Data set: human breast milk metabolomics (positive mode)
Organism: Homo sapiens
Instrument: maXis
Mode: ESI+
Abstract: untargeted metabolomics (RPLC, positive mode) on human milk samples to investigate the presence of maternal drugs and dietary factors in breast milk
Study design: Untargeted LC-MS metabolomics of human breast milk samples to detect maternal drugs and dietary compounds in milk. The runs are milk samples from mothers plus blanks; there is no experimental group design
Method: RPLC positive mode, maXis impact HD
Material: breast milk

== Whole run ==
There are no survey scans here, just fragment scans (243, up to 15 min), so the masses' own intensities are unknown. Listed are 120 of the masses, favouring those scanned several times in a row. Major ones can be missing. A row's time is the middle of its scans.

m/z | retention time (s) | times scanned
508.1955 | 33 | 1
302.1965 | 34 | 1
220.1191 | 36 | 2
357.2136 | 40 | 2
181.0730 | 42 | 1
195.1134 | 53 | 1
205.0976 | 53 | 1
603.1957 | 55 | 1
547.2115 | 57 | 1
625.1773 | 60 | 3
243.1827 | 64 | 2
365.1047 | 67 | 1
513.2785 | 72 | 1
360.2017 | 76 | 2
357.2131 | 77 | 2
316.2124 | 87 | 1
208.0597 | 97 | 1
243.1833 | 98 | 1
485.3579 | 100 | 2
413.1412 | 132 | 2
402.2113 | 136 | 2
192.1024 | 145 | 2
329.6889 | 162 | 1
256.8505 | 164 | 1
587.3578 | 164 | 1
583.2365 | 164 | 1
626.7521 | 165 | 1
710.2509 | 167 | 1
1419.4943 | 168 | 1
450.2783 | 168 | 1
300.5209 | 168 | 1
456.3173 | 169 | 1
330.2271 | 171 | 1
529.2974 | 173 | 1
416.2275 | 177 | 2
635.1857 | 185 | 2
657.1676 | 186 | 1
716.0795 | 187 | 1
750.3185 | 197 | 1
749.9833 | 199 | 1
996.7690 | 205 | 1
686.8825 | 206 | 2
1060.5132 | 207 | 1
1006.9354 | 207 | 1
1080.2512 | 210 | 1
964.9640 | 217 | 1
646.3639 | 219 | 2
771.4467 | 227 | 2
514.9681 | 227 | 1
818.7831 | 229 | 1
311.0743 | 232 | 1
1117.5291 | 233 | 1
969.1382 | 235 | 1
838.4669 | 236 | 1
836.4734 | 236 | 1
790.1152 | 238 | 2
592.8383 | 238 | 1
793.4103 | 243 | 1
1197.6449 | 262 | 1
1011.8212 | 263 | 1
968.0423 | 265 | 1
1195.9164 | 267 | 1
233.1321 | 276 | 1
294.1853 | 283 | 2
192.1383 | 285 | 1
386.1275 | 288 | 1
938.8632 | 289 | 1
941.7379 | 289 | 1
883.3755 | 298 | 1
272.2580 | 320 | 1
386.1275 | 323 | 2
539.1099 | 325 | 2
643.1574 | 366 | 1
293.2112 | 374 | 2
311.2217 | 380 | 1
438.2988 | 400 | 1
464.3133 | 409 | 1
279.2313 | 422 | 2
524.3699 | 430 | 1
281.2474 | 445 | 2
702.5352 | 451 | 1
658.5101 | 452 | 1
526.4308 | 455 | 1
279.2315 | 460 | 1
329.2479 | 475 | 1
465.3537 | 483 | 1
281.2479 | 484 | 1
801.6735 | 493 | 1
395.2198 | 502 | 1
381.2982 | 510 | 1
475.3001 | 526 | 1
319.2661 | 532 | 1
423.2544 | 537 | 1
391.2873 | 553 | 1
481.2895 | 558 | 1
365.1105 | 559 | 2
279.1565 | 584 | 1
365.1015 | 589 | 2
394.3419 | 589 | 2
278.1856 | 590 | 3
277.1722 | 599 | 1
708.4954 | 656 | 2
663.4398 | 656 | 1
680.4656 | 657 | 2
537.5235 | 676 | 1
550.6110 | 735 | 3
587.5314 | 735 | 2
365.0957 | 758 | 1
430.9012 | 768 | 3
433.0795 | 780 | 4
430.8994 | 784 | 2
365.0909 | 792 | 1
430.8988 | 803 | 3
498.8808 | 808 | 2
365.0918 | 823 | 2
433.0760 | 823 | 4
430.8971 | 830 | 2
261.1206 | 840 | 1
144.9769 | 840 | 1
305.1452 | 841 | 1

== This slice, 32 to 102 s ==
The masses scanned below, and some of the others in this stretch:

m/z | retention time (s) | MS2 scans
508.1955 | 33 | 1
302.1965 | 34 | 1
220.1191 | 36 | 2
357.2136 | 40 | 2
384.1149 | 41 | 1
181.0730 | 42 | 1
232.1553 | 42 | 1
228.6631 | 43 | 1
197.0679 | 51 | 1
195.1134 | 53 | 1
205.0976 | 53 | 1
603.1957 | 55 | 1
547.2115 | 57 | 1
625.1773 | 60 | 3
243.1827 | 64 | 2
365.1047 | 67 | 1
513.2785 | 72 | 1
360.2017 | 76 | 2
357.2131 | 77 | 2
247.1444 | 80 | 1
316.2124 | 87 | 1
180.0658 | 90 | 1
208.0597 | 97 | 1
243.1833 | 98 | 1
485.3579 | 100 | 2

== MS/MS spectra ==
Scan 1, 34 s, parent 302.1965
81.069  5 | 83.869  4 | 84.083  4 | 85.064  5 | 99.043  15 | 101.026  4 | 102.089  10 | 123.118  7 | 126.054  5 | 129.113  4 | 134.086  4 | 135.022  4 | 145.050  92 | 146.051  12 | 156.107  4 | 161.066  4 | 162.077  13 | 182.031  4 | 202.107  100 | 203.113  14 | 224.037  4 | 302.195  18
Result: Ion C15H28NO5+, likely [M+H]+ of C15H27NO5; structure open.
Peak formulas, by exact mass: 302.195 = C15H28NO5+ precursor | 202.107 = C9H16NO4+ | 162.077 = C6H12NO4+ | 145.050 = C6H9O4+ | 126.054 = C6H8NO2+ | 123.118 = C9H15+ | 99.043 = C5H7O2+ | 85.064 = C5H9O+ | 81.069 = C6H9+

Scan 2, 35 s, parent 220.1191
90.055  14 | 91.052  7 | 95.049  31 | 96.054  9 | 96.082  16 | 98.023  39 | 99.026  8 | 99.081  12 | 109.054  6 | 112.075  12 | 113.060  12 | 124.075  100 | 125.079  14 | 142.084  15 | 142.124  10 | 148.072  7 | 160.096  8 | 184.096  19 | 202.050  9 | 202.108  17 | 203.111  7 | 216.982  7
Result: Likely pantothenic acid, CC(C)(CO)C(O)C(=O)NCCC(=O)O (C9H17NO5, [M+H]+).
Peak formulas, by exact mass: 202.108 = C9H16NO4+ (H2O lost) | 184.096 = C9H14NO3+ (2 H2O lost) | 160.096 = C7H14NO3+ from *CNC(=O)C(O)C(C)(C)CO | 142.124 = C8H16NO+ (CH2O4 lost) | 124.075 = C7H10NO+ | 113.060 = C6H9O2+ | 112.075 = C6H10NO+ | 99.081 = C6H11O+ | 98.023 = C4H4NO2+ | 96.082 = C6H10N+ | 95.049 = C6H7O+ | 90.055 = C3H8NO2+
Ranked candidates for C9H17NO5 [M+H]+: pantothenic acid, CC(C)(CO)C(O)C(=O)NCCC(=O)O, p=0.80 | 3-[(2,4-dihydroxy-4-methylpentanoyl)amino]propanoic acid, CC(C)(O)CC(O)C(=O)NCCC(=O)O, p=0.06 | 3-(2-carboxyethylamino)-3-hydroxy-2,2-dimethylbutanoic acid, CC(O)(NCCC(=O)O)C(C)(C)C(=O)O, p=0.04 | none of these, p=0.10

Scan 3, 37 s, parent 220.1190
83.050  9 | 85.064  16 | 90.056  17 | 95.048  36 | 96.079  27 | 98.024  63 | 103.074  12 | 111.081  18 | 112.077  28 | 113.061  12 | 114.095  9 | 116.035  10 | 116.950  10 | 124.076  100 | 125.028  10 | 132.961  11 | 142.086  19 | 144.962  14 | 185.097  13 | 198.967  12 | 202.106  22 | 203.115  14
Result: [M+H]+ of C9H17NO5; best candidate, uncertain: pantothenic acid, CC(C)(CO)C(O)C(=O)NCCC(=O)O.
Peak formulas, by exact mass: 202.106 = C9H16NO4+ (H2O lost) | 142.086 = C7H12NO2+ (C2H6O3 lost) | 124.076 = C7H10NO+ | 116.035 = C4H6NO3+ | 113.061 = C6H9O2+ | 112.077 = C6H10NO+ | 111.081 = C7H11O+ | 98.024 = C4H4NO2+ | 95.048 = C6H7O+ | 90.056 = C3H8NO2+ | 85.064 = C5H9O+ | 83.050 = C5H7O+
Ranked candidates for C9H17NO5 [M+H]+: pantothenic acid, CC(C)(CO)C(O)C(=O)NCCC(=O)O, p=0.56 | none of these, p=0.44

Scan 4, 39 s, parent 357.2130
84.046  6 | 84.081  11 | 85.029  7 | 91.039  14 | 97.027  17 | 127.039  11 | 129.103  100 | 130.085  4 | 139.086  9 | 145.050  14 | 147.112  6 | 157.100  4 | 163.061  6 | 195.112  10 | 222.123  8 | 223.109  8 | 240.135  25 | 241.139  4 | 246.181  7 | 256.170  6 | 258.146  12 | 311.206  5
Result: The ion is C16H29N4O5+. A better scan would help confirm this.
Peak formulas, by exact mass: 311.206 = C15H27N4O3+ (CH2O2 lost) | 258.146 = C11H20N3O4+ (C5H9NO lost) | 246.181 = C11H24N3O3+ | 240.135 = C11H18N3O3+ | 223.109 = C11H15N2O3+ | 222.123 = C11H16N3O2+ | 195.112 = C10H15N2O2+ | 147.112 = C6H15N2O2+ | 139.086 = C7H11N2O+ | 129.103 = C6H13N2O+ | 127.039 = C6H7O3+ | 91.039 = C3H7O3+ | 85.029 = C4H5O2+ | 84.081 = C5H10N+ | 84.046 = C4H6NO+
Ranked candidates: Glu-Lys-Val, CC(C)C(NC(=O)C(CCCCN)NC(=O)C(N)CCC(=O)O)C(=O)O as [M+H-H2O]+, p=0.16 | CC(C)C(NC(=O)C(CCCCN)NC(=O)C1CCC(=O)N1)C(=O)O as [M+H]+ (in silico), p=0.10 | none of these, p=0.74

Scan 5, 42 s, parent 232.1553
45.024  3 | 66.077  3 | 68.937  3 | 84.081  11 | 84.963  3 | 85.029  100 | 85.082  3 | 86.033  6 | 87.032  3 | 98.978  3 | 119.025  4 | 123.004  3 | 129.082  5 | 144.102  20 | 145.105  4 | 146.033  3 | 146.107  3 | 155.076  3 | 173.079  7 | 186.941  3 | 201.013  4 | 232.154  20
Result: The ion is C11H22NO4+. A better scan would help confirm this.
Peak formulas, by exact mass: 232.154 = C11H22NO4+ precursor | 144.102 = C7H14NO2+ (C4H8O2 lost) | 85.029 = C4H5O2+ | 84.081 = C5H10N+

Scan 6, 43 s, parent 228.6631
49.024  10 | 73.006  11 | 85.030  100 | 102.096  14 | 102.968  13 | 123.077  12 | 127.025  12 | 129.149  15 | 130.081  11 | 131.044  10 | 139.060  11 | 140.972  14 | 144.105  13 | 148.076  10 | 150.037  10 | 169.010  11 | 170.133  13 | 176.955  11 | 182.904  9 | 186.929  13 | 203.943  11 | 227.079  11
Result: Unknown.

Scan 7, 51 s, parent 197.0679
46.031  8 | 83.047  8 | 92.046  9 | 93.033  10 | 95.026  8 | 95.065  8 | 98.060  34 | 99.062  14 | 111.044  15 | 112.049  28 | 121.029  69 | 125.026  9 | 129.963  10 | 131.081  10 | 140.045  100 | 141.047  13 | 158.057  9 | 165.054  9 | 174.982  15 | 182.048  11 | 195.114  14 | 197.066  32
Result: Best ion formula, uncertain: C7H9N4O3+.

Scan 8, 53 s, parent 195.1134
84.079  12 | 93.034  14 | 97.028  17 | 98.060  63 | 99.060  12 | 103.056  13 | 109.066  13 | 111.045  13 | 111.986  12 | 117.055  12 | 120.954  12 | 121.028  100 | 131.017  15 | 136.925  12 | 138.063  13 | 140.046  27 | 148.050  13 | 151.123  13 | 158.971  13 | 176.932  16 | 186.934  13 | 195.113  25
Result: Best ion formula, uncertain: C10H15N2O2+.
Peak formulas, by exact mass: 195.113 = C10H15N2O2+ precursor | 151.123 = C9H15N2+ (CO2 lost) | 121.028 = C7H5O2+ (C3H10N2 lost) | 111.045 = C6H7O2+ (C4H8N2 lost) | 109.066 = C7H9O+ (C3H6N2O lost) | 98.060 = C5H8NO+ (C5H7NO lost) | 97.028 = C5H5O2+ (C5H10N2 lost) | 93.034 = C6H5O+

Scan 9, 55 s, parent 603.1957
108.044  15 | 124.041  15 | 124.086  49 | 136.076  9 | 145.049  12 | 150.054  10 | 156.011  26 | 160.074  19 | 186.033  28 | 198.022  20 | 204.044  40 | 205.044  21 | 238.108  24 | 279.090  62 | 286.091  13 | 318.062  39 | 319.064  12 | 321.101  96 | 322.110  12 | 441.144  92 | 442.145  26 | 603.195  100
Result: [M+H]+ of C24H34N4O12S; a weak lead is Cc1cc(C)nc(NS(=O)(=O)c2ccc(NC3OC(CO)C(OC4OC(CO)C(O)C(O)C4O)C(O)C3O)cc2)n1 or something close to it. Class: Benzene and substituted derivatives.
Peak formulas, by exact mass: 603.195 = C24H35N4O12S+ precursor | 238.108 = C12H16NO4+ | 198.022 = C8H8NO3S+ | 156.011 = C6H6NO2S+ | 145.049 = C6H9O4+ | 136.076 = C8H10NO+ | 124.086 = C6H10N3+ | 124.041 = C6H6NO2+ | 108.044 = C6H6NO+

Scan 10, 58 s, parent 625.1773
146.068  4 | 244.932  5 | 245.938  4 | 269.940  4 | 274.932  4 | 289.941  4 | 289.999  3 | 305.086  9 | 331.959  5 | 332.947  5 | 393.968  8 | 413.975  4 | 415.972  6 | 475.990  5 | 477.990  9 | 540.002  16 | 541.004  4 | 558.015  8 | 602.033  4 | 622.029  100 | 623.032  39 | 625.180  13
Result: Comes out with scan 9, and the two masses fit one molecule, C24H34N4O12S, as [M+H]+ there and [M+Na]+ here. Going by this scan only: The ion is C28H33O16+. Some main peaks are unassigned, so the spectrum may be mixed.

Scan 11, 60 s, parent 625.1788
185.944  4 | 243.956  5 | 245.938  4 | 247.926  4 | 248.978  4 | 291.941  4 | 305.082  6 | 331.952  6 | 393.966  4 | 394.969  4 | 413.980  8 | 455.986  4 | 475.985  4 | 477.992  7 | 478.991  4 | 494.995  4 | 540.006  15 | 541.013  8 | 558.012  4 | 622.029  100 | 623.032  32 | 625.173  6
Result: Appears at about the same time as scan 9, and the two masses fit one molecule, C24H34N4O12S, as [M+H]+ there and [M+Na]+ here. From this scan alone: The ion is C28H33O16+. Some main peaks are unassigned, so the spectrum may be mixed.

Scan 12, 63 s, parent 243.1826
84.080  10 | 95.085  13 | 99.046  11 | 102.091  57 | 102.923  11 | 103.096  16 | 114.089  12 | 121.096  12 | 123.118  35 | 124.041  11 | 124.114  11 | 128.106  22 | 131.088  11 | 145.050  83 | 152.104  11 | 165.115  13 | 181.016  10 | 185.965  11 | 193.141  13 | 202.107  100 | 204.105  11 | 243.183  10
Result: Low-mass fragments fit 124.114 C8H14N+, 123.118 C9H15+, 121.096 C4H13N2O2+, 84.080 C5H10N+.

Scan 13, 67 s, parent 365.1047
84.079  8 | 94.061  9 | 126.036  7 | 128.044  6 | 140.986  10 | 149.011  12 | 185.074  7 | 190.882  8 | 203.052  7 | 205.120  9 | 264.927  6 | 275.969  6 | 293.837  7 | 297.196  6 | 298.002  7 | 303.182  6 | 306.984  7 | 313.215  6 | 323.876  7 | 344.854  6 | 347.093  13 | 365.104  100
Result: Best ion formula, uncertain: C12H22NaO11+. A better scan would help confirm this.

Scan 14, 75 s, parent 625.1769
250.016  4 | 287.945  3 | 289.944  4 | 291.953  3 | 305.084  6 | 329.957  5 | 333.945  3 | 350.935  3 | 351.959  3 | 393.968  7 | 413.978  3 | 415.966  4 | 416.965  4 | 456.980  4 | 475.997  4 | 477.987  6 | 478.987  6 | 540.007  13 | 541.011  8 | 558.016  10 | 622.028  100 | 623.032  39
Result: This mass peaks at the same time as that of scan 9, and the two masses fit one molecule, C24H34N4O12S, as [M+H]+ there and [M+Na]+ here. From this scan alone: The ion is C28H33O16+. Some main peaks are unassigned, so the spectrum may be mixed.

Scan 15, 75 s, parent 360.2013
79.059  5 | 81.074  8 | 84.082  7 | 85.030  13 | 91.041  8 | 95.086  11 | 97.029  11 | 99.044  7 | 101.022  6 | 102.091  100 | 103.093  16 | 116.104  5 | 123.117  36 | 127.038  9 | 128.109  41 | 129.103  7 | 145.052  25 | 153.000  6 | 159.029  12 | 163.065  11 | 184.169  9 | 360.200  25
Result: Low-mass fragments fit 128.109 C7H14NO+, 95.086 C7H11+, 85.030 C4H5O2+, 84.082 C5H10N+.

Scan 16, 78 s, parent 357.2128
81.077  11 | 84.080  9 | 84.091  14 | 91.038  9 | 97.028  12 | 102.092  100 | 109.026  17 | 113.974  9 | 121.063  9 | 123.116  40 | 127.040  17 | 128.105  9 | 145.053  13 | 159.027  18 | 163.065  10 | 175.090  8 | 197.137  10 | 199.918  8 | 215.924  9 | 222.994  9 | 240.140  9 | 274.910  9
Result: Low-mass fragments fit 91.038 C3H7O3+, 84.080 C5H10N+.

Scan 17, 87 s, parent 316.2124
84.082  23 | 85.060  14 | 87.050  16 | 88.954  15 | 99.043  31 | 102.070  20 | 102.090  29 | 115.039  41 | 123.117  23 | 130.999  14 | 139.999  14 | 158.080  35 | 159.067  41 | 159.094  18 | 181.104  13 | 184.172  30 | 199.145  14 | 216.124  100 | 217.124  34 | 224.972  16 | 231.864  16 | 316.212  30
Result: Ion C16H30NO5+, likely [M+H]+ of C16H29NO5; structure open.
Peak formulas, by exact mass: 316.212 = C16H30NO5+ precursor | 217.124 = C14H17O2+ | 216.124 = C10H18NO4+ | 184.172 = C11H22NO+ | 159.067 = C7H11O4+ | 158.080 = C7H12NO3+ | 130.999 = C4H3O5+ | 123.117 = C9H15+ | 115.039 = C5H7O3+ | 99.043 = C5H7O2+ | 84.082 = C5H10N+
Ranked candidates for C16H29NO5 [M+H]+: COC(=O)CCC(=O)OCCN1C(C)(C)CC(O)CC1(C)C, p=0.43 | C=C(CC(=O)OC)OOCCN1C(C)(C)CC(O)CC1(C)C, p=0.06 | COC(=O)CCC(=O)OCCN1C(C)(C)CCC(O)C1(C)C, p=0.05 | none of these, p=0.46

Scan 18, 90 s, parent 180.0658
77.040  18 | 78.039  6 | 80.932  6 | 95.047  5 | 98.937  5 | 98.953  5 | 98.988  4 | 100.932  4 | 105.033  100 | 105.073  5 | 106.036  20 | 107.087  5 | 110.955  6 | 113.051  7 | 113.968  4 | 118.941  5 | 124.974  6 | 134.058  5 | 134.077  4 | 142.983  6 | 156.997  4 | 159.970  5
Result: The ion is C9H10NO3+. A better scan would help confirm this.
Peak formulas, by exact mass: 105.033 = C7H5O+ (C2H5NO2 lost) | 77.040 = C6H5+

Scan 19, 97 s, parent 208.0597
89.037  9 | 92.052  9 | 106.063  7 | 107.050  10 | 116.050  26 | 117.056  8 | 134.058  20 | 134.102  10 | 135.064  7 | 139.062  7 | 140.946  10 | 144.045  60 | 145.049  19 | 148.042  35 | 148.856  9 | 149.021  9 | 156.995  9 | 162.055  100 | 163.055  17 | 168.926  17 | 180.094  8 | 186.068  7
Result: The ion is C10H10NO4+. A better scan would help confirm this.
Peak formulas, by exact mass: 162.055 = C9H8NO2+ (CH2O2 lost) | 144.045 = C9H6NO+ (CH2O2 + H2O lost) | 116.050 = C8H6N+ (C2H4O4 lost) | 107.050 = C7H7O+

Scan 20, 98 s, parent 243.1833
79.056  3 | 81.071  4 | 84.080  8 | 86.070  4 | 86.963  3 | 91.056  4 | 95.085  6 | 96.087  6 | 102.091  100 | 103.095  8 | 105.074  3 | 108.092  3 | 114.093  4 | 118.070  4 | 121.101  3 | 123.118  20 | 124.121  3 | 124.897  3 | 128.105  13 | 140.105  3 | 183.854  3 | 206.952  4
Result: Low-mass fragments fit 123.118 C9H15+, 84.080 C5H10N+.

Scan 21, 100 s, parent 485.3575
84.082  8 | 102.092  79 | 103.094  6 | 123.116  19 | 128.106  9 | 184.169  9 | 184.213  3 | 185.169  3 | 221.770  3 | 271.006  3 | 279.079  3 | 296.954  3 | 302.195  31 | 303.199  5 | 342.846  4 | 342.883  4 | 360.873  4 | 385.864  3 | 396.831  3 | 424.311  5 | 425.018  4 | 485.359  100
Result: Best ion formula, uncertain: C26H49N2O6+. A better scan would help confirm this.
Peak formulas, by exact mass: 485.359 = C26H49N2O6+ precursor | 424.311 = C24H42NO5+ (C2H7NO lost) | 302.195 = C15H28NO5+ | 184.169 = C11H22NO+ | 123.116 = C9H15+ | 102.092 = C5H12NO+ | 84.082 = C5H10N+
Ranked candidates for C26H48N2O6 [M+H]+: CC1(C)CC(OC(=O)CCC(=O)OC2CC(C)(C)N(CCO)C(C)(C)C2)CC(C)(C)N1CCO, p=0.15 | CCON1C(C)(C)CC(OC(=O)CCC(=O)OC2CC(C)(C)N(OCC)C(C)(C)C2)CC1(C)C, p=0.10 | CC(O)N1C(C)(C)CC(OC(=O)CCC(=O)OC2CC(C)(C)N(C(C)O)C(C)(C)C2)CC1(C)C, p=0.07 | none of these, p=0.68

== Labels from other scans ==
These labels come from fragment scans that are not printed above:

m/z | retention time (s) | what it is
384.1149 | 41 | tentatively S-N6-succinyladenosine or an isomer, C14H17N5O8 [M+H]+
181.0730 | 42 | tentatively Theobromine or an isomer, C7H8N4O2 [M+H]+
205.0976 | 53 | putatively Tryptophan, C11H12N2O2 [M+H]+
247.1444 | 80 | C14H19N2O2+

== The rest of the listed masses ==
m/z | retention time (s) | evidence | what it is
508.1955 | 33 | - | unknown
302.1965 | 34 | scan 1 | probably C15H27NO5 [M+H]+
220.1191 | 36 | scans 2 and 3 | likely pantothenic acid, C9H17NO5 [M+H]+
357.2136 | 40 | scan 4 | probably C16H29N4O5+
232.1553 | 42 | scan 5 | probably C11H22NO4+
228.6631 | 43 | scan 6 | unknown
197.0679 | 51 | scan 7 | tentatively C7H9N4O3+
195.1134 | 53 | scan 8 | tentatively C10H15N2O2+
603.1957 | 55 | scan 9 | tentatively Cc1cc(C)nc(NS(=O)(=O)c2ccc(NC3OC(CO)C(OC4OC(CO)C(O)C(O)C4O)C(O)C3O)cc2)n1 or an isomer, C24H34N4O12S [M+H]+
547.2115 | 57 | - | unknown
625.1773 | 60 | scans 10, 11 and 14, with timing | probably C28H33O16+ (the spectrum may be mixed), though it may just be [M+Na]+ of the molecule that gives 603.1957 (C24H34N4O12S)
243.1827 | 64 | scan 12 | unknown
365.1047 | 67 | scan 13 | tentatively C12H22NaO11+
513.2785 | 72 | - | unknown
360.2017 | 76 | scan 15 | unknown
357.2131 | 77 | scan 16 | unknown
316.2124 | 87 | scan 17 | probably C16H29NO5 [M+H]+
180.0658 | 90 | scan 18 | probably C9H10NO3+
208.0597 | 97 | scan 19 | probably C10H10NO4+
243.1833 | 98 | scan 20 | unknown
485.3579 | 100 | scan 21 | tentatively C26H49N2O6+